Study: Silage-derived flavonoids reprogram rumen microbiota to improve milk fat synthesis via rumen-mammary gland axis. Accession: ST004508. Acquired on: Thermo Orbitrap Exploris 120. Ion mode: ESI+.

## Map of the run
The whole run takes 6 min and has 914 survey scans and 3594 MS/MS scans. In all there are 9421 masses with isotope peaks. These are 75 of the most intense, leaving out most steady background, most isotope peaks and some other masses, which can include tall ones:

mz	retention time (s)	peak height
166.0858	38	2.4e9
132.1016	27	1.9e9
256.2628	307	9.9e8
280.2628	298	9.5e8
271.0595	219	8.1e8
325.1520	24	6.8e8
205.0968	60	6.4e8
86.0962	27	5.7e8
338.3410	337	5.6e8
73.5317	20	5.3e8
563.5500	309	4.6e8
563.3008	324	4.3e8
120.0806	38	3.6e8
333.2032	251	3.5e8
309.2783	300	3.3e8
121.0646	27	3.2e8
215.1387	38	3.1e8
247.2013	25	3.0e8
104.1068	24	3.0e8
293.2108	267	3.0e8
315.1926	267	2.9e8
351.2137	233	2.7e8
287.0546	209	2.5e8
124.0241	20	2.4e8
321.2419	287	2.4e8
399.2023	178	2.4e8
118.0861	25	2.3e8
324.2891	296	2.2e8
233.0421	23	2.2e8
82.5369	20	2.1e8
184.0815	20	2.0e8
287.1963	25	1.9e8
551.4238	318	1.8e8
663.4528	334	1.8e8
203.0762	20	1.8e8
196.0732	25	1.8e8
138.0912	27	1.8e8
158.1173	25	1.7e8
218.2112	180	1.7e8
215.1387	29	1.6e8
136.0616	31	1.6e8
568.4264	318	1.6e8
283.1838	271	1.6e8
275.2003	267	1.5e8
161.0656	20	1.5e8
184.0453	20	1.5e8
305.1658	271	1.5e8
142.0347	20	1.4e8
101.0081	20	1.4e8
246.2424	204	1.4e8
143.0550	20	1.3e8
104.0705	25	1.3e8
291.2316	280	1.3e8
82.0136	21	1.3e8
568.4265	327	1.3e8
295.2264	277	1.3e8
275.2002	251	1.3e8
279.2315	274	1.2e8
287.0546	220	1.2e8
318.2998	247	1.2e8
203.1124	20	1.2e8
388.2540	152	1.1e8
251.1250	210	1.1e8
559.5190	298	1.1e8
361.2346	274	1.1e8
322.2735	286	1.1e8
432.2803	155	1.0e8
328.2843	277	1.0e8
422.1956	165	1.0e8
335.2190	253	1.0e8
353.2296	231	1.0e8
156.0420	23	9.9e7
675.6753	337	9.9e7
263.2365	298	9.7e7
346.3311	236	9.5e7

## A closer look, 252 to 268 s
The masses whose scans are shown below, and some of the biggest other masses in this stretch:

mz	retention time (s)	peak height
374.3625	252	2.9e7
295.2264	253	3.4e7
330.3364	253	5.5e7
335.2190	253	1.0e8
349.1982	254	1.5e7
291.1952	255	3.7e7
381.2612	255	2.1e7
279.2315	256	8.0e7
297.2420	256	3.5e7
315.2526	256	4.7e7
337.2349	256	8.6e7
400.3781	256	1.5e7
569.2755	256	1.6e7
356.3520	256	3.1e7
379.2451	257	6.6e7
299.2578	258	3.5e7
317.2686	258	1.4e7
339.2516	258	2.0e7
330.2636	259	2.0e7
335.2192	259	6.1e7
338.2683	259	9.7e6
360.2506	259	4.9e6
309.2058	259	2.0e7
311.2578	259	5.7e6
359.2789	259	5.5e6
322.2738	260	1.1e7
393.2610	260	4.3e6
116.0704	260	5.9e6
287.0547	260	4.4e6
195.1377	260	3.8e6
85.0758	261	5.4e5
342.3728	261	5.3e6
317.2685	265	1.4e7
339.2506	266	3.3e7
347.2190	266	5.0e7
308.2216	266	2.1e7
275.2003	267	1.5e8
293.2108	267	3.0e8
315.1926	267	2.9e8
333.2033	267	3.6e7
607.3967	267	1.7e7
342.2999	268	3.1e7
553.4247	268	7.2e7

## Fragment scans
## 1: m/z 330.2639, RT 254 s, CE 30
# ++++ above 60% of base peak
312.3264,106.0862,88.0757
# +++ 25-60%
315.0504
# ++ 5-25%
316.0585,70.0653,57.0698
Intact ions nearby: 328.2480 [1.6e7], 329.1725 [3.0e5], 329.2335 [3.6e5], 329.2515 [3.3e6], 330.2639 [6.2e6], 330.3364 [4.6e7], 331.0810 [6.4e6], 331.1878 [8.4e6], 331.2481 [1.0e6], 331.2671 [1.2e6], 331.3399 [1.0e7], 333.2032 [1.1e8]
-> Tentative composition C18H36NO4+. Estimated probability 0.70. The spectrum may be mixed.
Fragment ions: 57.0698 C4H9+

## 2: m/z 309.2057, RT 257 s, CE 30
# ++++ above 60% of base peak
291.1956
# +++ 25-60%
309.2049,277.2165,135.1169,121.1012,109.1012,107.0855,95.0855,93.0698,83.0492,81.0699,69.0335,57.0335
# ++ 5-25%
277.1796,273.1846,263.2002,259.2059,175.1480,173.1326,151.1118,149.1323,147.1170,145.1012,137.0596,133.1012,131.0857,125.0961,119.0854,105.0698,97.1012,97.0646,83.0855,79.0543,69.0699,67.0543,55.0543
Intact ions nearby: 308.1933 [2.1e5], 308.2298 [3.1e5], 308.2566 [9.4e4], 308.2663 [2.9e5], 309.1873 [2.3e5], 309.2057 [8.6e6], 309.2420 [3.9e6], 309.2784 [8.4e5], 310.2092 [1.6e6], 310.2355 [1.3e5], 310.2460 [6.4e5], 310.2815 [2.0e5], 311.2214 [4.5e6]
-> Ion formula C18H29O4+; adduct and structure open. Estimated probability 1.00.
Fragment ions: 55.0543 C4H7+; 57.0335 C3H5O+; 67.0543 C5H7+; 69.0335 C4H5O+; 69.0699 C5H9+; 79.0543 C6H7+; 81.0699 C6H9+; 83.0492 C5H7O+; 83.0855 C6H11+; 93.0698 C7H9+; 95.0855 C7H11+; 97.0646 C6H9O+; 97.1012 C7H13+; 105.0698 C8H9+; 107.0855 C8H11+; 109.1012 C8H13+; 119.0854 C9H11+ loss of C9H18O4; 121.1012 C9H13+ loss of C9H16O4; 125.0961 C8H13O+ loss of C10H16O3; 131.0857 C10H11+ loss of C8H18O4; 133.1012 C10H13+ loss of C8H16O4; 135.1169 C10H15+ loss of C8H14O4; 137.0596 C8H9O2+ loss of C10H20O2; 145.1012 C11H13+ loss of C7H16O4; 147.1170 C11H15+ loss of C7H14O4; 149.1323 C11H17+ loss of C7H12O4; 151.1118 C10H15O+ loss of C8H14O3; 173.1326 C13H17+ loss of C5H12O4; 175.1480 C13H19+ loss of C5H10O4; 263.2002 C17H27O2+ loss of CH2O2; 273.1846 C18H25O2+ loss of 2 H2O; 277.1796 C17H25O3+ loss of CH4O; 291.1956 C18H27O3+ loss of H2O; 309.2049 C18H29O4+ (precursor)

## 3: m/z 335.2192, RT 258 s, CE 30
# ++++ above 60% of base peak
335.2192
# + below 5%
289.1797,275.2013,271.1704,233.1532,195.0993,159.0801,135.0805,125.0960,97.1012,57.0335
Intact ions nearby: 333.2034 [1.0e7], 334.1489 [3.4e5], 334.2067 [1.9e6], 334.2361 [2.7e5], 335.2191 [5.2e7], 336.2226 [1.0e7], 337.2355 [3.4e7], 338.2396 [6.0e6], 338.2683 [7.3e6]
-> Ion formula C18H32NaO4+; adduct and structure open. Another ion of the same compound would help confirm this. Estimated probability 0.98.
Fragment ions: 57.0335 C3H5O+; 97.1012 C7H13+; 125.0960 C8H13O+; 135.0805 C9H11O+; 159.0801 C11H11O+; 195.0993 C9H16NaO3+ loss of C9H16O; 233.1532 C15H21O2+; 275.2013 C18H27O2+; 335.2192 C18H32NaO4+ (precursor)

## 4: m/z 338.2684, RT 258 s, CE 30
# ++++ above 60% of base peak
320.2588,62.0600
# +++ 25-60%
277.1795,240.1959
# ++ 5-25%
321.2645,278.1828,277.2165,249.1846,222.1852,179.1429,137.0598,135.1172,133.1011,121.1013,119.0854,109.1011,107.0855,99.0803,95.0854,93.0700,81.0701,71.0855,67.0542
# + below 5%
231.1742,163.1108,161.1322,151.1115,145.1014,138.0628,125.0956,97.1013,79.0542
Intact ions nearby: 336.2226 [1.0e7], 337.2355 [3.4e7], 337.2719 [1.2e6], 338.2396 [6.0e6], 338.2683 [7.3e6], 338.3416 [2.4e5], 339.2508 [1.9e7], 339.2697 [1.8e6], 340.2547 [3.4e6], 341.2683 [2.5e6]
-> Likely the lipid NAE 18:3;O (C20H35NO3, [M+H]+). Estimated probability 0.80.
Fragment ions: 62.0600 C2H8NO+; 67.0542 C5H7+; 71.0855 C5H11+; 79.0542 C6H7+; 81.0701 C6H9+; 93.0700 C7H9+; 95.0854 C7H11+; 97.1013 C7H13+; 99.0803 C6H11O+; 107.0855 C8H11+; 109.1011 C8H13+; 119.0854 C9H11+; 121.1013 C9H13+; 125.0956 C8H13O+; 133.1011 C10H13+; 135.1172 C10H15+; 137.0598 C8H9O2+; 145.1014 C11H13+; 151.1115 C10H15O+ loss of C10H21NO2; 161.1322 C12H17+ loss of C8H19NO3; 163.1108 C11H15O+ loss of C9H21NO2; 179.1429 C12H19O+ loss of C8H17NO2; 222.1852 C14H24NO+ loss of C6H12O2; 240.1959 C14H26NO2+ loss of C6H10O; 249.1846 C16H25O2+ loss of C4H11NO; 277.2165 C18H29O2+ loss of C2H7NO; 320.2588 C20H34NO2+ loss of H2O

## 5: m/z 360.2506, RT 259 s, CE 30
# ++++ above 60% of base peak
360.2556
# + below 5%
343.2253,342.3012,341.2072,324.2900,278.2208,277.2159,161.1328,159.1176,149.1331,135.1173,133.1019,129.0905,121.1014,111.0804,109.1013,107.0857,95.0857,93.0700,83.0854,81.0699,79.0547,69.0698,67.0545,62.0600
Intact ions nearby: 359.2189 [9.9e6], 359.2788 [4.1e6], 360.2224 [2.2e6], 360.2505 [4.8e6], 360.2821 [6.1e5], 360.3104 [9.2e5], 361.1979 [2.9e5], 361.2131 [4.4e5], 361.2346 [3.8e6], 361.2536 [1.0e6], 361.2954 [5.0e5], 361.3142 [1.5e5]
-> Elutes with scan 4, and the two masses fit one molecule, C20H35NO3, as [M+H]+ there and [M+Na]+ here. Going by this scan only: Mass differences fit NH3 to 343.2253. Low-mass fragments fit 161.1328 C12H17+, 135.1173 C10H15+, 129.0905 C7H13O2+, 121.1014 C9H13+, 111.0804 C7H11O+, 109.1013 C8H13+, 107.0857 C8H11+, 95.0857 C7H11+, 93.0700 C7H9+, 83.0854 C6H11+, 81.0699 C6H9+, 79.0547 C6H7+, 69.0698 C5H9+, 67.0545 C5H7+, 62.0600 C2H8NO+.

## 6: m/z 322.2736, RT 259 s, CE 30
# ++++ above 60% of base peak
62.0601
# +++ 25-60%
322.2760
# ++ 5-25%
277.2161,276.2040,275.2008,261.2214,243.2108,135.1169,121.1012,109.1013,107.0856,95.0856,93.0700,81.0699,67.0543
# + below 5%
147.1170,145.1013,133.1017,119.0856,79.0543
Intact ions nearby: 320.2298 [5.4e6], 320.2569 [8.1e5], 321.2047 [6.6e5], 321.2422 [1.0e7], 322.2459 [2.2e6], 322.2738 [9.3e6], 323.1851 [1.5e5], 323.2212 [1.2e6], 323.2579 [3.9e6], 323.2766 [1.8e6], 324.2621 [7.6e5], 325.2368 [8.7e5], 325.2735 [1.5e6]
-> Tentatively the lipid NAE 18:3 (C20H35NO2, [M+H]+). Estimated probability 0.96.
Fragment ions: 62.0601 C2H8NO+; 67.0543 C5H7+; 79.0543 C6H7+; 81.0699 C6H9+; 93.0700 C7H9+; 95.0856 C7H11+; 107.0856 C8H11+; 109.1013 C8H13+; 119.0856 C9H11+; 121.1012 C9H13+; 133.1017 C10H13+ loss of C10H23NO2; 135.1169 C10H15+ loss of C10H21NO2; 145.1013 C11H13+; 147.1170 C11H15+ loss of C9H21NO2; 243.2108 C18H27+; 261.2214 C18H29O+ loss of C2H7NO; 277.2161 C18H29O2+ loss of C2H7N; 322.2760 C20H36NO2+ (precursor)

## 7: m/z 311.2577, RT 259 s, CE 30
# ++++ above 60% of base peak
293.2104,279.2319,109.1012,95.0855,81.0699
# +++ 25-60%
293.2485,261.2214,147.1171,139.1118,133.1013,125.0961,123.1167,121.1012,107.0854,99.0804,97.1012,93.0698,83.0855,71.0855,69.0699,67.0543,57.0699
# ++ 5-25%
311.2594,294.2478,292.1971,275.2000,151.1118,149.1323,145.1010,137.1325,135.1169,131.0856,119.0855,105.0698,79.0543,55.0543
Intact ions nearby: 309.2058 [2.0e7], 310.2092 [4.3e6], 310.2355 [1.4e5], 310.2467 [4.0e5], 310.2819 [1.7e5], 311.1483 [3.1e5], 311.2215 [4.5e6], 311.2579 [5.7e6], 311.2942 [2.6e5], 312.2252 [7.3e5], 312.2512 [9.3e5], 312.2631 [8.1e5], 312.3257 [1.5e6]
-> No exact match. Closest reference: FA 18:1;O2 ([M+H-H2O]+ 297.2424), shifted by +14.0157 (+CH2). (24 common, 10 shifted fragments) Ion formula C19H35O3+. Treat the relationship as a lead only.
Fragment ions: 55.0543 C4H7+; 57.0699 C4H9+; 67.0543 C5H7+; 69.0699 C5H9+; 71.0855 C5H11+; 79.0543 C6H7+; 81.0699 C6H9+; 83.0855 C6H11+; 93.0698 C7H9+; 95.0855 C7H11+; 97.1012 C7H13+; 99.0804 C6H11O+; 105.0698 C8H9+; 107.0854 C8H11+; 109.1012 C8H13+; 119.0855 C9H11+; 121.1012 C9H13+ loss of C10H22O3; 123.1167 C9H15+ loss of C10H20O3; 125.0961 C8H13O+ loss of C11H22O2; 131.0856 C10H11+; 133.1013 C10H13+; 135.1169 C10H15+ loss of C9H20O3; 137.1325 C10H17+ loss of C9H18O3; 139.1118 C9H15O+ loss of C10H20O2; 145.1010 C11H13+; 147.1171 C11H15+; 149.1323 C11H17+ loss of C8H18O3; 261.2214 C18H29O+; 279.2319 C18H31O2+ loss of CH4O; 311.2594 C19H35O3+ (precursor)

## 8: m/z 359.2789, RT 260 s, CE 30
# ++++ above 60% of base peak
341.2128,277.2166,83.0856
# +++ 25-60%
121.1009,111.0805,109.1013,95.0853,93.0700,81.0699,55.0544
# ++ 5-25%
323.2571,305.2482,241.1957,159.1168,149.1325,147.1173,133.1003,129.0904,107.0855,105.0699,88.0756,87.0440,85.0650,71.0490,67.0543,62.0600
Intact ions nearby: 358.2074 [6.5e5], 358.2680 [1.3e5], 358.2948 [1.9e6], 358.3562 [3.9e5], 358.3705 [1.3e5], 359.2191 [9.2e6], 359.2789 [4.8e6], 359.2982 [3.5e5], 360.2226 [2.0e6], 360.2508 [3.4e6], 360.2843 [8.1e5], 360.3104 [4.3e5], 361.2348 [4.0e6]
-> Likely formula C20H38O5 ([M+H]+, ion C20H39O5+). Estimated probability 0.94.
Fragment ions: 55.0544 C4H7+; 67.0543 C5H7+; 71.0490 C4H7O+; 81.0699 C6H9+; 83.0856 C6H11+; 85.0650 C5H9O+; 87.0440 C4H7O2+; 93.0700 C7H9+; 95.0853 C7H11+; 105.0699 C8H9+; 107.0855 C8H11+; 109.1013 C8H13+; 111.0805 C7H11O+; 121.1009 C9H13+; 129.0904 C7H13O2+; 133.1003 C10H13+; 147.1173 C11H15+; 149.1325 C11H17+; 159.1168 C12H15+; 241.1957 C18H25+; 277.2166 C18H29O2+; 305.2482 C20H33O2+ loss of 3 H2O; 323.2571 C20H35O3+ loss of 2 H2O

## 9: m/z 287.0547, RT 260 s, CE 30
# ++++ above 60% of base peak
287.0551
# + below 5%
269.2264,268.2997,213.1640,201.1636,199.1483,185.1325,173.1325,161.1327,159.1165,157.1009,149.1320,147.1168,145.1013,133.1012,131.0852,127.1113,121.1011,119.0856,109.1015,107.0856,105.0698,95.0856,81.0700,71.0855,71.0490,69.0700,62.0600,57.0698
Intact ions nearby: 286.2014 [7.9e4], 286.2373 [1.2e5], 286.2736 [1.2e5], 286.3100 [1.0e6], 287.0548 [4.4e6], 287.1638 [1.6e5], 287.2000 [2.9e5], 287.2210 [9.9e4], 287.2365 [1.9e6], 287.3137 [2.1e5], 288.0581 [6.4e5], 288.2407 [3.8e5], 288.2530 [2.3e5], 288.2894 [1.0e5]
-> Low-mass fragments fit 81.0700 C6H9+, 71.0855 C5H11+, 71.0490 C4H7O+, 69.0700 C5H9+, 62.0600 C2H8NO+, 57.0698 C4H9+.

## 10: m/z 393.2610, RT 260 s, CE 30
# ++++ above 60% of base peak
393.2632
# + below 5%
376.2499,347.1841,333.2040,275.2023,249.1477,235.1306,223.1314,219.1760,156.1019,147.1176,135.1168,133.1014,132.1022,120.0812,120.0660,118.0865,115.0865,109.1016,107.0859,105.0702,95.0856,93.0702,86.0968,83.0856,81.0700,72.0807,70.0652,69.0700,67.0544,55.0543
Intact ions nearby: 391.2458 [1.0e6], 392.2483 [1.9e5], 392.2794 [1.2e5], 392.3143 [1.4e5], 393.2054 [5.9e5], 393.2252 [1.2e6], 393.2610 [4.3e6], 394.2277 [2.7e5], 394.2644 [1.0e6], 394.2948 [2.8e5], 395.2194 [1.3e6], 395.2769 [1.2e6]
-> Low-mass fragments fit 156.1019 C8H14NO2+, 135.1168 C10H15+, 133.1014 C10H13+, 132.1022 C6H14NO2+, 120.0812 C8H10N+, 120.0660 C4H10NO3+, 118.0865 C5H12NO2+, 115.0865 C5H11N2O+, 109.1016 C8H13+, 107.0859 C8H11+, 105.0702 C8H9+, 95.0856 C7H11+, 93.0702 C7H9+, 86.0968 C5H12N+, 83.0856 C6H11+, 81.0700 C6H9+, 72.0807 C4H10N+, 70.0652 C4H8N+, 69.0700 C5H9+, 67.0544 C5H7+, 55.0543 C4H7+.

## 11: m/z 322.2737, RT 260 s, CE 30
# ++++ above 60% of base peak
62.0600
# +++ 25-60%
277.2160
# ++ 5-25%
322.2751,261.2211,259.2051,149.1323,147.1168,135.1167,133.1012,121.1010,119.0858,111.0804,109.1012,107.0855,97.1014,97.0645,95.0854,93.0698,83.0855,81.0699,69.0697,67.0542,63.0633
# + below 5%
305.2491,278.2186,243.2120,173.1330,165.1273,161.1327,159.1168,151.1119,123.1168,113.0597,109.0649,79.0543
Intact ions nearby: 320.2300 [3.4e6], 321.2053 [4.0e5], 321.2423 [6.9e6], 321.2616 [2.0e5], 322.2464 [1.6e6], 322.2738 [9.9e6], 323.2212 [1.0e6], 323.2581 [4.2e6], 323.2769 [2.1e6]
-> [M+H]+ of NAE 18:3, C20H35NO2 (rule-based lipid annotation). The chain is known only by its carbons and double bonds.
Fragment ions: 62.0600 C2H8NO+; 67.0542 C5H7+; 69.0697 C5H9+; 79.0543 C6H7+; 81.0699 C6H9+; 83.0855 C6H11+; 93.0698 C7H9+; 95.0854 C7H11+; 97.0645 C6H9O+; 97.1014 C7H13+; 107.0855 C8H11+; 109.0649 C7H9O+; 109.1012 C8H13+; 111.0804 C7H11O+; 113.0597 C6H9O2+; 119.0858 C9H11+; 121.1010 C9H13+; 123.1168 C9H15+ loss of C11H21NO2; 133.1012 C10H13+ loss of C10H23NO2; 135.1167 C10H15+ loss of C10H21NO2; 147.1168 C11H15+ loss of C9H21NO2; 149.1323 C11H17+ loss of C9H19NO2; 151.1119 C10H15O+ loss of C10H21NO; 159.1168 C12H15+; 161.1327 C12H17+ loss of C8H19NO2; 165.1273 C11H17O+ loss of C9H19NO; 173.1330 C13H17+; 259.2051 C18H27O+; 261.2211 C18H29O+ loss of C2H7NO; 277.2160 C18H29O2+ loss of C2H7N; 322.2751 C20H36NO2+ (precursor)

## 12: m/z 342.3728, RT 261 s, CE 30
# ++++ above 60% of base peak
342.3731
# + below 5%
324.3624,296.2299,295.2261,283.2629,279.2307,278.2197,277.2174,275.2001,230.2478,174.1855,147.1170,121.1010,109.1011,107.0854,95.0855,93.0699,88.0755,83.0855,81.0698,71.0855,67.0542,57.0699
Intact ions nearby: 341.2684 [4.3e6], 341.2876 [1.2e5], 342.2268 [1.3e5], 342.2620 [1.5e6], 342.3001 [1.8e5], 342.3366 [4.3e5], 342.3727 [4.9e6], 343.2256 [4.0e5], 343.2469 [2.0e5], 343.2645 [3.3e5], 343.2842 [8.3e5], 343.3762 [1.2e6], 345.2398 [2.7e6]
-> Mass differences fit H2O to 324.3624. Low-mass fragments fit 174.1855 C10H24NO+, 121.1010 C9H13+, 109.1011 C8H13+, 107.0854 C8H11+, 95.0855 C7H11+, 93.0699 C7H9+, 88.0755 C4H10NO+, 83.0855 C6H11+, 81.0698 C6H9+, 71.0855 C5H11+, 67.0542 C5H7+, 57.0699 C4H9+.

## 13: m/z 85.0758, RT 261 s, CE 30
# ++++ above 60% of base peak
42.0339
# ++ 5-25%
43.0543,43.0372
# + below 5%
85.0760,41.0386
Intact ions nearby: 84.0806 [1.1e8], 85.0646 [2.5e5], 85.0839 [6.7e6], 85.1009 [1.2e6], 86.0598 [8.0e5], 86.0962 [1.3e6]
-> Likely formula C4H8N2 ([M+H]+, ion C4H9N2+). Estimated probability 0.92.
Fragment ions: 41.0386 C3H5+ loss of CH4N2; 42.0339 C2H4N+ loss of C2H5N; 43.0543 C3H7+ loss of CH2N2; 85.0760 C4H9N2+ (precursor)

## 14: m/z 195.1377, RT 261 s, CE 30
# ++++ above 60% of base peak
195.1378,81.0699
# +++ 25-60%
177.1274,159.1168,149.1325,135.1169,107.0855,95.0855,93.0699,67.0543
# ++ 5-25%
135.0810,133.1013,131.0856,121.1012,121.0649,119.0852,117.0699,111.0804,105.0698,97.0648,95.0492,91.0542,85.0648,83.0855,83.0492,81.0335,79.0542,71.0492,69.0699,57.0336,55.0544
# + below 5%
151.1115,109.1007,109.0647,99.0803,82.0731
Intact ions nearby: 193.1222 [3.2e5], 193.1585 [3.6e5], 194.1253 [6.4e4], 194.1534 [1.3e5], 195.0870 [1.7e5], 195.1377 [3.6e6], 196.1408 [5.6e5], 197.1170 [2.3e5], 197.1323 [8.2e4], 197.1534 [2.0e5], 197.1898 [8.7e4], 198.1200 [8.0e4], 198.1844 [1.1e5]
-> Ion formula C12H19O2+; adduct and structure open. Estimated probability 1.00.
Fragment ions: 55.0544 C4H7+ loss of C8H12O2; 57.0336 C3H5O+ loss of C9H14O; 67.0543 C5H7+ loss of C7H12O2; 69.0699 C5H9+ loss of C7H10O2; 71.0492 C4H7O+ loss of C8H12O; 79.0542 C6H7+ loss of C6H12O2; 81.0335 C5H5O+ loss of C7H14O; 81.0699 C6H9+ loss of C6H10O2; 83.0492 C5H7O+ loss of C7H12O; 83.0855 C6H11+ loss of C6H8O2; 85.0648 C5H9O+ loss of C7H10O; 91.0542 C7H7+ loss of C5H12O2; 93.0699 C7H9+ loss of C5H10O2; 95.0492 C6H7O+ loss of C6H12O; 95.0855 C7H11+ loss of C5H8O2; 97.0648 C6H9O+ loss of C6H10O; 99.0803 C6H11O+ loss of C6H8O; 105.0698 C8H9+ loss of C4H10O2; 107.0855 C8H11+ loss of C4H8O2; 109.0647 C7H9O+ loss of C5H10O; 109.1007 C8H13+ loss of C4H6O2; 111.0804 C7H11O+ loss of C5H8O; 117.0699 C9H9+; 119.0852 C9H11+ loss of C3H8O2; 121.0649 C8H9O+ loss of C4H10O; 121.1012 C9H13+ loss of C3H6O2; 131.0856 C10H11+; 133.1013 C10H13+ loss of C2H6O2; 135.0810 C9H11O+ loss of C3H8O; 135.1169 C10H15+ loss of C2H4O2; 149.1325 C11H17+ loss of CH2O2; 151.1115 C10H15O+ loss of C2H4O; 159.1168 C12H15+ loss of 2 H2O; 177.1274 C12H17O+ loss of H2O; 195.1378 C12H19O2+ (precursor)

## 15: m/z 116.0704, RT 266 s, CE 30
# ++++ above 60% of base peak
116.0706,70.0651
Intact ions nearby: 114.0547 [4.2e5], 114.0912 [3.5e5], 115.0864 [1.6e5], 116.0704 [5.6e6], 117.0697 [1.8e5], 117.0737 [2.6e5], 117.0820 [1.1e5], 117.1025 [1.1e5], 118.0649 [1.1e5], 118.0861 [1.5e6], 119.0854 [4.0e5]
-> C5H9NO2, seen as [M+H]+; assigned to Proline, O=C(O)C1CCCN1. Estimated probability 0.92. Likely class: Carboxylic acids and derivatives.
Possible structures for C5H9NO2 [M+H]+ (probability): Proline, O=C(O)C1CCCN1 (0.92); something else (0.08)
Fragment ions: 70.0651 C4H8N+ pyrrolinium (proline/pyrrolidine immonium); 116.0706 C5H10NO2+ (precursor)

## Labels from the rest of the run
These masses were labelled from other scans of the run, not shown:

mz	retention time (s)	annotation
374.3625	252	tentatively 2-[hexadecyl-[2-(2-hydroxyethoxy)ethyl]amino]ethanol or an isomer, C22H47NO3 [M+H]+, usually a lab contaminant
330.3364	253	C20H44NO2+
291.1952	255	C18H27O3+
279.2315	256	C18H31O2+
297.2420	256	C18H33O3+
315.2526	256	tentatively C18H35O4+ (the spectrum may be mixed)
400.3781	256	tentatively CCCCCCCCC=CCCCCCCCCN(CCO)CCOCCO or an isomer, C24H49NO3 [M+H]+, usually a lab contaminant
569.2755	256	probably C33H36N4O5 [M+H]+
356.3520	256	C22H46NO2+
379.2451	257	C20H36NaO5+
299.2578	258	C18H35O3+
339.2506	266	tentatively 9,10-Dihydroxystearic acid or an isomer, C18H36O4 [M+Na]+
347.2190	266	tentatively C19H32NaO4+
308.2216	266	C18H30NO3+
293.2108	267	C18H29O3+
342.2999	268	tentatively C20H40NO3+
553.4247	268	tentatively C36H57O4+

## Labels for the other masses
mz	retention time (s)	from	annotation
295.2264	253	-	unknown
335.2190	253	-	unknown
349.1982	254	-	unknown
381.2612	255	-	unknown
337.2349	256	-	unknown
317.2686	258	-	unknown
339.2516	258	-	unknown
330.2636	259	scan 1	tentatively C18H36NO4+ (the spectrum may be mixed)
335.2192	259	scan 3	probably C18H32NaO4+
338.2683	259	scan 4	likely NAE 18:3;O, C20H35NO3 [M+H]+
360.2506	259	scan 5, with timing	probably [M+Na]+ of the molecule that gives 338.2683 (likely NAE 18:3;O)
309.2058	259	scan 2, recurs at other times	C18H29O4+ (perhaps background, or a peak's tail)
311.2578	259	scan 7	C19H35O3+
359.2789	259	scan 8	probably C20H38O5 [M+H]+
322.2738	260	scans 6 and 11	NAE 18:3, C20H35NO2 [M+H]+
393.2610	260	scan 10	unknown
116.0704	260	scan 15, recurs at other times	Proline, C5H9NO2 [M+H]+ (perhaps background, or a peak's tail)
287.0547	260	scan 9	unknown
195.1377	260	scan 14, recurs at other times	C12H19O2+ (perhaps background, or a peak's tail)
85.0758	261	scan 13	probably C4H8N2 [M+H]+
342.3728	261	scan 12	unknown
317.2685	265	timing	probably [M+H]+ of the molecule that gives 339.2506 (tentatively 9,10-Dihydroxystearic acid or an isomer)
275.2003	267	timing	probably [M+H-H2O]+ of the molecule that gives 293.2108 (C18H28O3)
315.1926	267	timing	probably [M+Na]+ of the molecule that gives 293.2108 (C18H28O3)
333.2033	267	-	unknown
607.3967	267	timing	probably [2M+Na]+ of the molecule that gives 293.2108 (C18H28O3)

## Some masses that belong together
- At 259 s, 2 masses probably come from one molecule, likely NAE 18:3;O (C20H35NO3): 338.2683 [M+H]+ and 360.2506 [M+Na]+.
- At 266 s, 2 masses probably come from one molecule, tentatively 9,10-Dihydroxystearic acid or an isomer (C18H36O4): 339.2506 [M+Na]+ and 317.2685 [M+H]+.
- At 267 s, 4 masses probably come from one molecule, C18H28O3: 293.2108 [M+H]+, 315.1926 [M+Na]+, 275.2003 [M+H-H2O]+ and 607.3967 [2M+Na]+.